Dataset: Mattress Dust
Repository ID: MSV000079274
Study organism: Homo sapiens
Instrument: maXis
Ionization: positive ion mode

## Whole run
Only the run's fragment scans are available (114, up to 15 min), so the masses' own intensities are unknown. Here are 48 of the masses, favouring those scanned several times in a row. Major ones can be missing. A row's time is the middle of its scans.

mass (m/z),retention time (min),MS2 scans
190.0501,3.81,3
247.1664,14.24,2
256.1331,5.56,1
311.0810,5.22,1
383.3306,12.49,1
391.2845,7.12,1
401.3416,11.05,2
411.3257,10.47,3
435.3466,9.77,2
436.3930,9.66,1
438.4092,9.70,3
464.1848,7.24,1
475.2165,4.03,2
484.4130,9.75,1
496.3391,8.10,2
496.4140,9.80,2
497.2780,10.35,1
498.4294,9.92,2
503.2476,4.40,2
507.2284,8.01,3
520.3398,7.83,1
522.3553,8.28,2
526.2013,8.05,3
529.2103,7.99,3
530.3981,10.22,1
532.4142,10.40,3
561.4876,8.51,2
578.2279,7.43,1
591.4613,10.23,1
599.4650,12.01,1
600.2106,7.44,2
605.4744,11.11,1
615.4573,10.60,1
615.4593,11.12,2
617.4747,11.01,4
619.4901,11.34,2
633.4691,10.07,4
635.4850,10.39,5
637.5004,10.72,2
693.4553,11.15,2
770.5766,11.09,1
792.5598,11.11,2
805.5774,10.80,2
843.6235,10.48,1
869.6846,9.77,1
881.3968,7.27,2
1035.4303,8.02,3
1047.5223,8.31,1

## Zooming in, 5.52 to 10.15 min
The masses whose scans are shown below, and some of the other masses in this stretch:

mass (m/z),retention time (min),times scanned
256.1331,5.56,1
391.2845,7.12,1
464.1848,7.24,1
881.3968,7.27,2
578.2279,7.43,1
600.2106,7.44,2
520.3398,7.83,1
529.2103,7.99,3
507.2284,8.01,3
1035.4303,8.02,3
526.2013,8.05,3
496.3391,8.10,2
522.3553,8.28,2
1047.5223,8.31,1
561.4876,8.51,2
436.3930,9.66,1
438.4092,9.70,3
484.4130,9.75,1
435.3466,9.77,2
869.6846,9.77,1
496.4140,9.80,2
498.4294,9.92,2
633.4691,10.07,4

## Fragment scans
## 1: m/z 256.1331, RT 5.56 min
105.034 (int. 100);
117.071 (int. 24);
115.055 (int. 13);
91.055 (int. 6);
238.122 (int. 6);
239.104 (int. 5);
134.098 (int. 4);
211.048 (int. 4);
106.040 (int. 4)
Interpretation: C16H17NO2, seen as [M+H]+. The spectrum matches N-Benzoyl-L-phenylalaninol, O=C(NC(CO)Cc1ccccc1)c1ccccc1 (MSI level 2).
Annotated peaks: 91.055 C7H7+ benzyl/tropylium; 105.034 C7H5O+ benzoyl; 115.055 C9H7+; 117.071 C9H9+; 134.098 C9H12N+; 238.122 C16H16NO+ (loss of H2O); 239.104 C16H15O2+ (loss of NH3)

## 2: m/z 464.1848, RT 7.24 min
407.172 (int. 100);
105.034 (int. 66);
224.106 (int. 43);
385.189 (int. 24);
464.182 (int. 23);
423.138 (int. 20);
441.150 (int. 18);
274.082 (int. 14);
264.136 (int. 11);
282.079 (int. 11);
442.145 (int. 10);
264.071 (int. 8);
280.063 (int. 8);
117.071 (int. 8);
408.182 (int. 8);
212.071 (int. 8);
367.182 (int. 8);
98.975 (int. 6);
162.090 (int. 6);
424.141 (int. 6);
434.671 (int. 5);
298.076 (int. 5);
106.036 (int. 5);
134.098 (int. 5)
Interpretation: No confident formula. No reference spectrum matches.

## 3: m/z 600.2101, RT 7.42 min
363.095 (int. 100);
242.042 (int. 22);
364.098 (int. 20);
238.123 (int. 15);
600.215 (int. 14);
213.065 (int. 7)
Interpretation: C34H31N3NaO6+; most likely C34H31N3O6 as [M+Na]+. No structure assigned. Another ion of the same compound would help confirm this.

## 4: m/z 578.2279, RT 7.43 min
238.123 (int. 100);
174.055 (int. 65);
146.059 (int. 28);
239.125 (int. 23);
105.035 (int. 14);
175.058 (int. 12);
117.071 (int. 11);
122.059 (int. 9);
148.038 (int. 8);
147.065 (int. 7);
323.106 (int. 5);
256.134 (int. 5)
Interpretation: Elutes with scan 3, and together they fit one molecule, C34H31N3O6, as [M+Na]+ there and [M+H]+ here. So this ion is probably C34H32N3O6+.
Annotated peaks: 105.035 C7H5O+; 117.071 C9H9+; 122.059 C7H8NO+; 146.059 C9H8NO+; 148.038 C8H6NO2+; 174.055 C10H8NO2+; 238.123 C16H16NO+; 256.134 C16H18NO2+

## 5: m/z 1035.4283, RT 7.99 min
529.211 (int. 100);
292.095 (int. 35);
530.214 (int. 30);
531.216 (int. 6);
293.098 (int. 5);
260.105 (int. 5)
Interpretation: Composition C64H60N4NaO8+; not identified further. Much of the strong signal is not assigned to this ion.

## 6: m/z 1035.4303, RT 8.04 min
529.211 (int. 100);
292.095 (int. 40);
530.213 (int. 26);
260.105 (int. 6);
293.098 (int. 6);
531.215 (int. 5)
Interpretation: Composition C64H60N4NaO8+; not identified further. Much of the strong signal is not assigned to this ion.

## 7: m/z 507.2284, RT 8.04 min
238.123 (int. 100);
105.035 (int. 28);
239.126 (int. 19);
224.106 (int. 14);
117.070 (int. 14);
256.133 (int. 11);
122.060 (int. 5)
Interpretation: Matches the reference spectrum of Asperphenamate. Formula C32H30N2O4, ion [M+H]+, structure O=C(NC(COC(=O)C(Cc1ccccc1)NC(=O)c1ccccc1)Cc1ccccc1)c1ccccc1.
Annotated peaks: 105.035 C7H5O+ benzoyl; 117.070 C9H9+; 122.060 C7H8NO+ (piece *NC(=O)c1ccccc1); 224.106 C15H14NO+ (piece *C(Cc1ccccc1)NC(=O)c1ccccc1); 238.123 C16H16NO+ (piece *CC(Cc1ccccc1)NC(=O)c1ccccc1); 256.133 C16H18NO2+

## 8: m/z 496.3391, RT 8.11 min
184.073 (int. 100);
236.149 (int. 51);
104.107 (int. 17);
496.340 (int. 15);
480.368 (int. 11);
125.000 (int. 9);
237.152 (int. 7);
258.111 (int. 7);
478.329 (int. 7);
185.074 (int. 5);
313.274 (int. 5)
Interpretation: Fragments are those of a lysophosphatidylcholine. Mass fits LPC 16:0, C24H50NO7P, as [M+H]+.
Annotated peaks: 104.107 C5H14NO+; 125.000 C2H6O4P+; 184.073 C5H15NO4P+; 313.274 C19H37O3+; 478.329 C24H49NO6P+ (loss of H2O); 496.340 C24H51NO7P+ precursor

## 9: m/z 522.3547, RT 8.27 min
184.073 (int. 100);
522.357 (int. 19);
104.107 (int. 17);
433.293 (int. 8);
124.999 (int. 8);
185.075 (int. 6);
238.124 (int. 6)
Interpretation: LPC 18:1, C26H52NO7P, [M+H]+; lysophosphatidylcholine by its class-specific fragments.
Annotated peaks: 104.107 C5H14NO+; 124.999 C2H6O4P+; 184.073 C5H15NO4P+; 238.124 C16H16NO+; 522.357 C26H53NO7P+ precursor

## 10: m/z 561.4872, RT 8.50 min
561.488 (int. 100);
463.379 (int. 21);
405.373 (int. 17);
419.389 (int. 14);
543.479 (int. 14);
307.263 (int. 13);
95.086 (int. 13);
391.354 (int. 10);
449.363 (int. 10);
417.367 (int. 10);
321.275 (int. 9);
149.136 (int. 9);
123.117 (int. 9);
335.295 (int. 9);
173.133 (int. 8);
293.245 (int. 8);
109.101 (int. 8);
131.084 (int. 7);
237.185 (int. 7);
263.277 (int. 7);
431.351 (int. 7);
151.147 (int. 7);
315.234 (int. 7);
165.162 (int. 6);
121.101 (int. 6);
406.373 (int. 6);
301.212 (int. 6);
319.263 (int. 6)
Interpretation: Composition C36H65O4+; not identified further.
Annotated peaks: 95.086 C7H11+; 109.101 C8H13+; 121.101 C9H13+; 123.117 C9H15+; 131.084 C10H11+; 151.147 C11H19+; 173.133 C13H17+; 237.185 C15H25O2+; 293.245 C19H33O2+; 307.263 C20H35O2+; 319.263 C21H35O2+; 335.295 C22H39O2+; 391.354 C26H47O2+; 405.373 C27H49O2+; 419.389 C28H51O2+; 431.351 C28H47O3+; 449.363 C28H49O4+; 463.379 C29H51O4+ (loss of C7H14); 543.479 C36H63O3+ (loss of H2O); 561.488 C36H65O4+ precursor

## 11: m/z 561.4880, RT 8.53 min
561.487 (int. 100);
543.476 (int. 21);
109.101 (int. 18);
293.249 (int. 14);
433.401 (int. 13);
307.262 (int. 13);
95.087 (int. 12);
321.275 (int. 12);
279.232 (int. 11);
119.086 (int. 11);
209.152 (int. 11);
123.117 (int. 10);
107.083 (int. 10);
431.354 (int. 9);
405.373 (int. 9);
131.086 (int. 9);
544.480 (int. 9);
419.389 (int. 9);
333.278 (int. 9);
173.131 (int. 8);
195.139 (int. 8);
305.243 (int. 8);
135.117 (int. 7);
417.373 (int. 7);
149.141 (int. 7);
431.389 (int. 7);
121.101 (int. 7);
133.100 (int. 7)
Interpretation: Tentative composition C36H65O4+.
Annotated peaks: 95.087 C7H11+; 109.101 C8H13+; 119.086 C9H11+; 121.101 C9H13+; 123.117 C9H15+; 131.086 C10H11+; 133.100 C10H13+; 135.117 C10H15+; 173.131 C13H17+; 195.139 C12H19O2+; 209.152 C13H21O2+; 279.232 C18H31O2+; 293.249 C19H33O2+; 307.262 C20H35O2+; 321.275 C21H37O2+; 333.278 C22H37O2+; 405.373 C27H49O2+; 417.373 C28H49O2+; 419.389 C28H51O2+; 431.354 C28H47O3+; 431.389 C29H51O2+; 433.401 C29H53O2+; 543.476 C36H63O3+ (loss of H2O); 561.487 C36H65O4+ precursor

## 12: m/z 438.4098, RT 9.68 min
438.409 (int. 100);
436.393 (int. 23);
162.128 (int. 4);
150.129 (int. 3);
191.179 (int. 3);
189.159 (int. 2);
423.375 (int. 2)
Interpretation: Tentative formulas, best first: C31H52N+ 0.69. The first would be C31H51N as [M+H]+. If C31H52N+: peaks explained: 191.179 C14H23+, 162.128 C11H16N+, 150.129 C10H16N+. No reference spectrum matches.

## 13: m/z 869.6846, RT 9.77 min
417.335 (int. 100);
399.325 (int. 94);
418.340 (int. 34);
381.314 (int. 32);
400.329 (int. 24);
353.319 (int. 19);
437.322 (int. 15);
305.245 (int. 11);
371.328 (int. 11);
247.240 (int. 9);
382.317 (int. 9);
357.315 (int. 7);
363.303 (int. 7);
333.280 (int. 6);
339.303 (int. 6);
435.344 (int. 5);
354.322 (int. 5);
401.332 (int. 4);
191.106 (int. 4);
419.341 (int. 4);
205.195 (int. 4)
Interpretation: Composition C54H93O8+; not identified further. Class: Prenol lipids.
Annotated peaks: 191.106 C12H15O2+; 205.195 C15H25+; 247.240 C18H31+; 305.245 C20H33O2+; 333.280 C22H37O2+; 339.303 C25H39+; 353.319 C26H41+; 357.315 C25H41O+; 363.303 C27H39+; 371.328 C26H43O+; 381.314 C27H41O+; 399.325 C27H43O2+; 417.335 C27H45O3+; 435.344 C27H47O4+

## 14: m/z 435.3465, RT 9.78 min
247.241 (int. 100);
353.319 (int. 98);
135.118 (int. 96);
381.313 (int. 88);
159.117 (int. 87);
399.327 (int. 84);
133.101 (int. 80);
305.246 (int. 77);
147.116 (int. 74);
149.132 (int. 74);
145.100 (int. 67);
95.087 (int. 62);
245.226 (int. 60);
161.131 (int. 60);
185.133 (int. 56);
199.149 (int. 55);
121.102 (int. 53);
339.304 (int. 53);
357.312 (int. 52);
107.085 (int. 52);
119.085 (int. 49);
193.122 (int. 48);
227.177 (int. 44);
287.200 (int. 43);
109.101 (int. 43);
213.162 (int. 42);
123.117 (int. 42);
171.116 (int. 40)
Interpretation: Composition C27H47O4+; not identified further.
Annotated peaks: 95.087 C7H11+; 107.085 C8H11+; 109.101 C8H13+; 119.085 C9H11+; 121.102 C9H13+; 123.117 C9H15+; 133.101 C10H13+; 135.118 C10H15+; 145.100 C11H13+; 147.116 C11H15+; 149.132 C11H17+; 159.117 C12H15+; 161.131 C12H17+; 171.116 C13H15+; 185.133 C14H17+; 193.122 C12H17O2+; 199.149 C15H19+; 213.162 C16H21+; 227.177 C17H23+; 245.226 C18H29+; 247.241 C18H31+; 305.246 C20H33O2+; 339.304 C25H39+; 353.319 C26H41+; 357.312 C25H41O+ (loss of C2H6O3); 381.313 C27H41O+ (loss of 3 H2O); 399.327 C27H43O2+ (loss of 2 H2O)

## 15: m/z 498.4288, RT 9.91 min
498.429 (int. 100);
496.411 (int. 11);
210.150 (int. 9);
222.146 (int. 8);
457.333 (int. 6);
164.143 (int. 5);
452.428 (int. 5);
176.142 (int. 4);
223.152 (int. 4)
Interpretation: Tentative composition C33H56NO2+.
Annotated peaks: 164.143 C11H18N+; 176.142 C12H18N+; 210.150 C12H20NO2+; 222.146 C13H20NO2+; 452.428 C32H54N+ (loss of CH2O2); 498.429 C33H56NO2+ precursor

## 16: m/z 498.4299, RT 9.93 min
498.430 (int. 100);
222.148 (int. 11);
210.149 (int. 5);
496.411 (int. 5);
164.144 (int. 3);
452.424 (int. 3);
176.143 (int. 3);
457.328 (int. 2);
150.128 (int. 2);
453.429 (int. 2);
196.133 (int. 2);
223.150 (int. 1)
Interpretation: Tentative composition C33H56NO2+.
Annotated peaks: 150.128 C10H16N+; 164.144 C11H18N+; 176.143 C12H18N+; 196.133 C11H18NO2+; 210.149 C12H20NO2+; 222.148 C13H20NO2+; 452.424 C32H54N+ (loss of CH2O2); 498.430 C33H56NO2+ precursor

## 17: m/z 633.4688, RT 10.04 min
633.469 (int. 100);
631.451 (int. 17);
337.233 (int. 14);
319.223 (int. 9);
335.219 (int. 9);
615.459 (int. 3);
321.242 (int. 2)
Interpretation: Tentative composition C36H66NaO7+. This scan alone may not settle the call.
Annotated peaks: 319.223 C18H32NaO3+; 337.233 C18H34NaO4+; 615.459 C36H64NaO6+ (loss of H2O); 633.469 C36H66NaO7+ precursor

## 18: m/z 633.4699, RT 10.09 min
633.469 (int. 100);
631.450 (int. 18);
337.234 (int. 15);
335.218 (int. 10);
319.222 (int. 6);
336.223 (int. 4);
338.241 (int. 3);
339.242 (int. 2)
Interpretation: Tentative composition C36H66NaO7+. This scan alone may not settle the call.
Annotated peaks: 319.222 C18H32NaO3+; 633.469 C36H66NaO7+ precursor

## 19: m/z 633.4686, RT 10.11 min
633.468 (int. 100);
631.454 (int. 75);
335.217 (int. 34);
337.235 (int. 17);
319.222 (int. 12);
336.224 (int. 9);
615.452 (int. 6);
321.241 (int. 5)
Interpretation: C36H66NaO7+; most likely C36H66O7 as [M+Na]+. No structure assigned.

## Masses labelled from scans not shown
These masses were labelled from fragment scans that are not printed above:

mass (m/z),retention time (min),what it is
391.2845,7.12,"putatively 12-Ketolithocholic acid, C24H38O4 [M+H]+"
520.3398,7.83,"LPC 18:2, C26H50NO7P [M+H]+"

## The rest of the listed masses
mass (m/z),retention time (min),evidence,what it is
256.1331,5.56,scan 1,"putatively N-Benzoyl-L-phenylalaninol, C16H17NO2 [M+H]+"
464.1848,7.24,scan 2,unknown
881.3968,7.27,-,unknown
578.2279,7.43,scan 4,probably C34H31N3O6 [M+H]+
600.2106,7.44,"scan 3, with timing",probably [M+Na]+ of the molecule that gives 578.2279 (C34H31N3O6)
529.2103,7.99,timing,probably [M+Na]+ of the molecule that gives 507.2284 (putatively Asperphenamate)
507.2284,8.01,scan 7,"putatively Asperphenamate, C32H30N2O4 [M+H]+"
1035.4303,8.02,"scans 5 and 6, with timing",probably [2M+Na]+ of the molecule that gives 507.2284 (putatively Asperphenamate)
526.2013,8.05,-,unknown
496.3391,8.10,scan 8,"LPC 16:0, C24H50NO7P [M+H]+"
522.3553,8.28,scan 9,"LPC 18:1, C26H52NO7P [M+H]+"
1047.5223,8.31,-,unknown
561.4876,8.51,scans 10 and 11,C36H65O4+
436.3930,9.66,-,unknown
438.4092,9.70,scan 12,unknown
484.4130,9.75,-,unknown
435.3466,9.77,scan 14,C27H47O4+
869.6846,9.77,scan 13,C54H93O8+
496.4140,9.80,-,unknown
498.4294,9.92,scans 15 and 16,tentatively C33H56NO2+
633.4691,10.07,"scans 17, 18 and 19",probably C36H66O7 [M+Na]+

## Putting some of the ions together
- At 7.43 min, 2 masses probably come from one molecule, C34H31N3O6: 578.2279 [M+H]+ and 600.2106 [M+Na]+.
- At 8.01 min, 3 masses probably come from one molecule, putatively Asperphenamate (C32H30N2O4): 507.2284 [M+H]+, 529.2103 [M+Na]+ and 1035.4303 [2M+Na]+.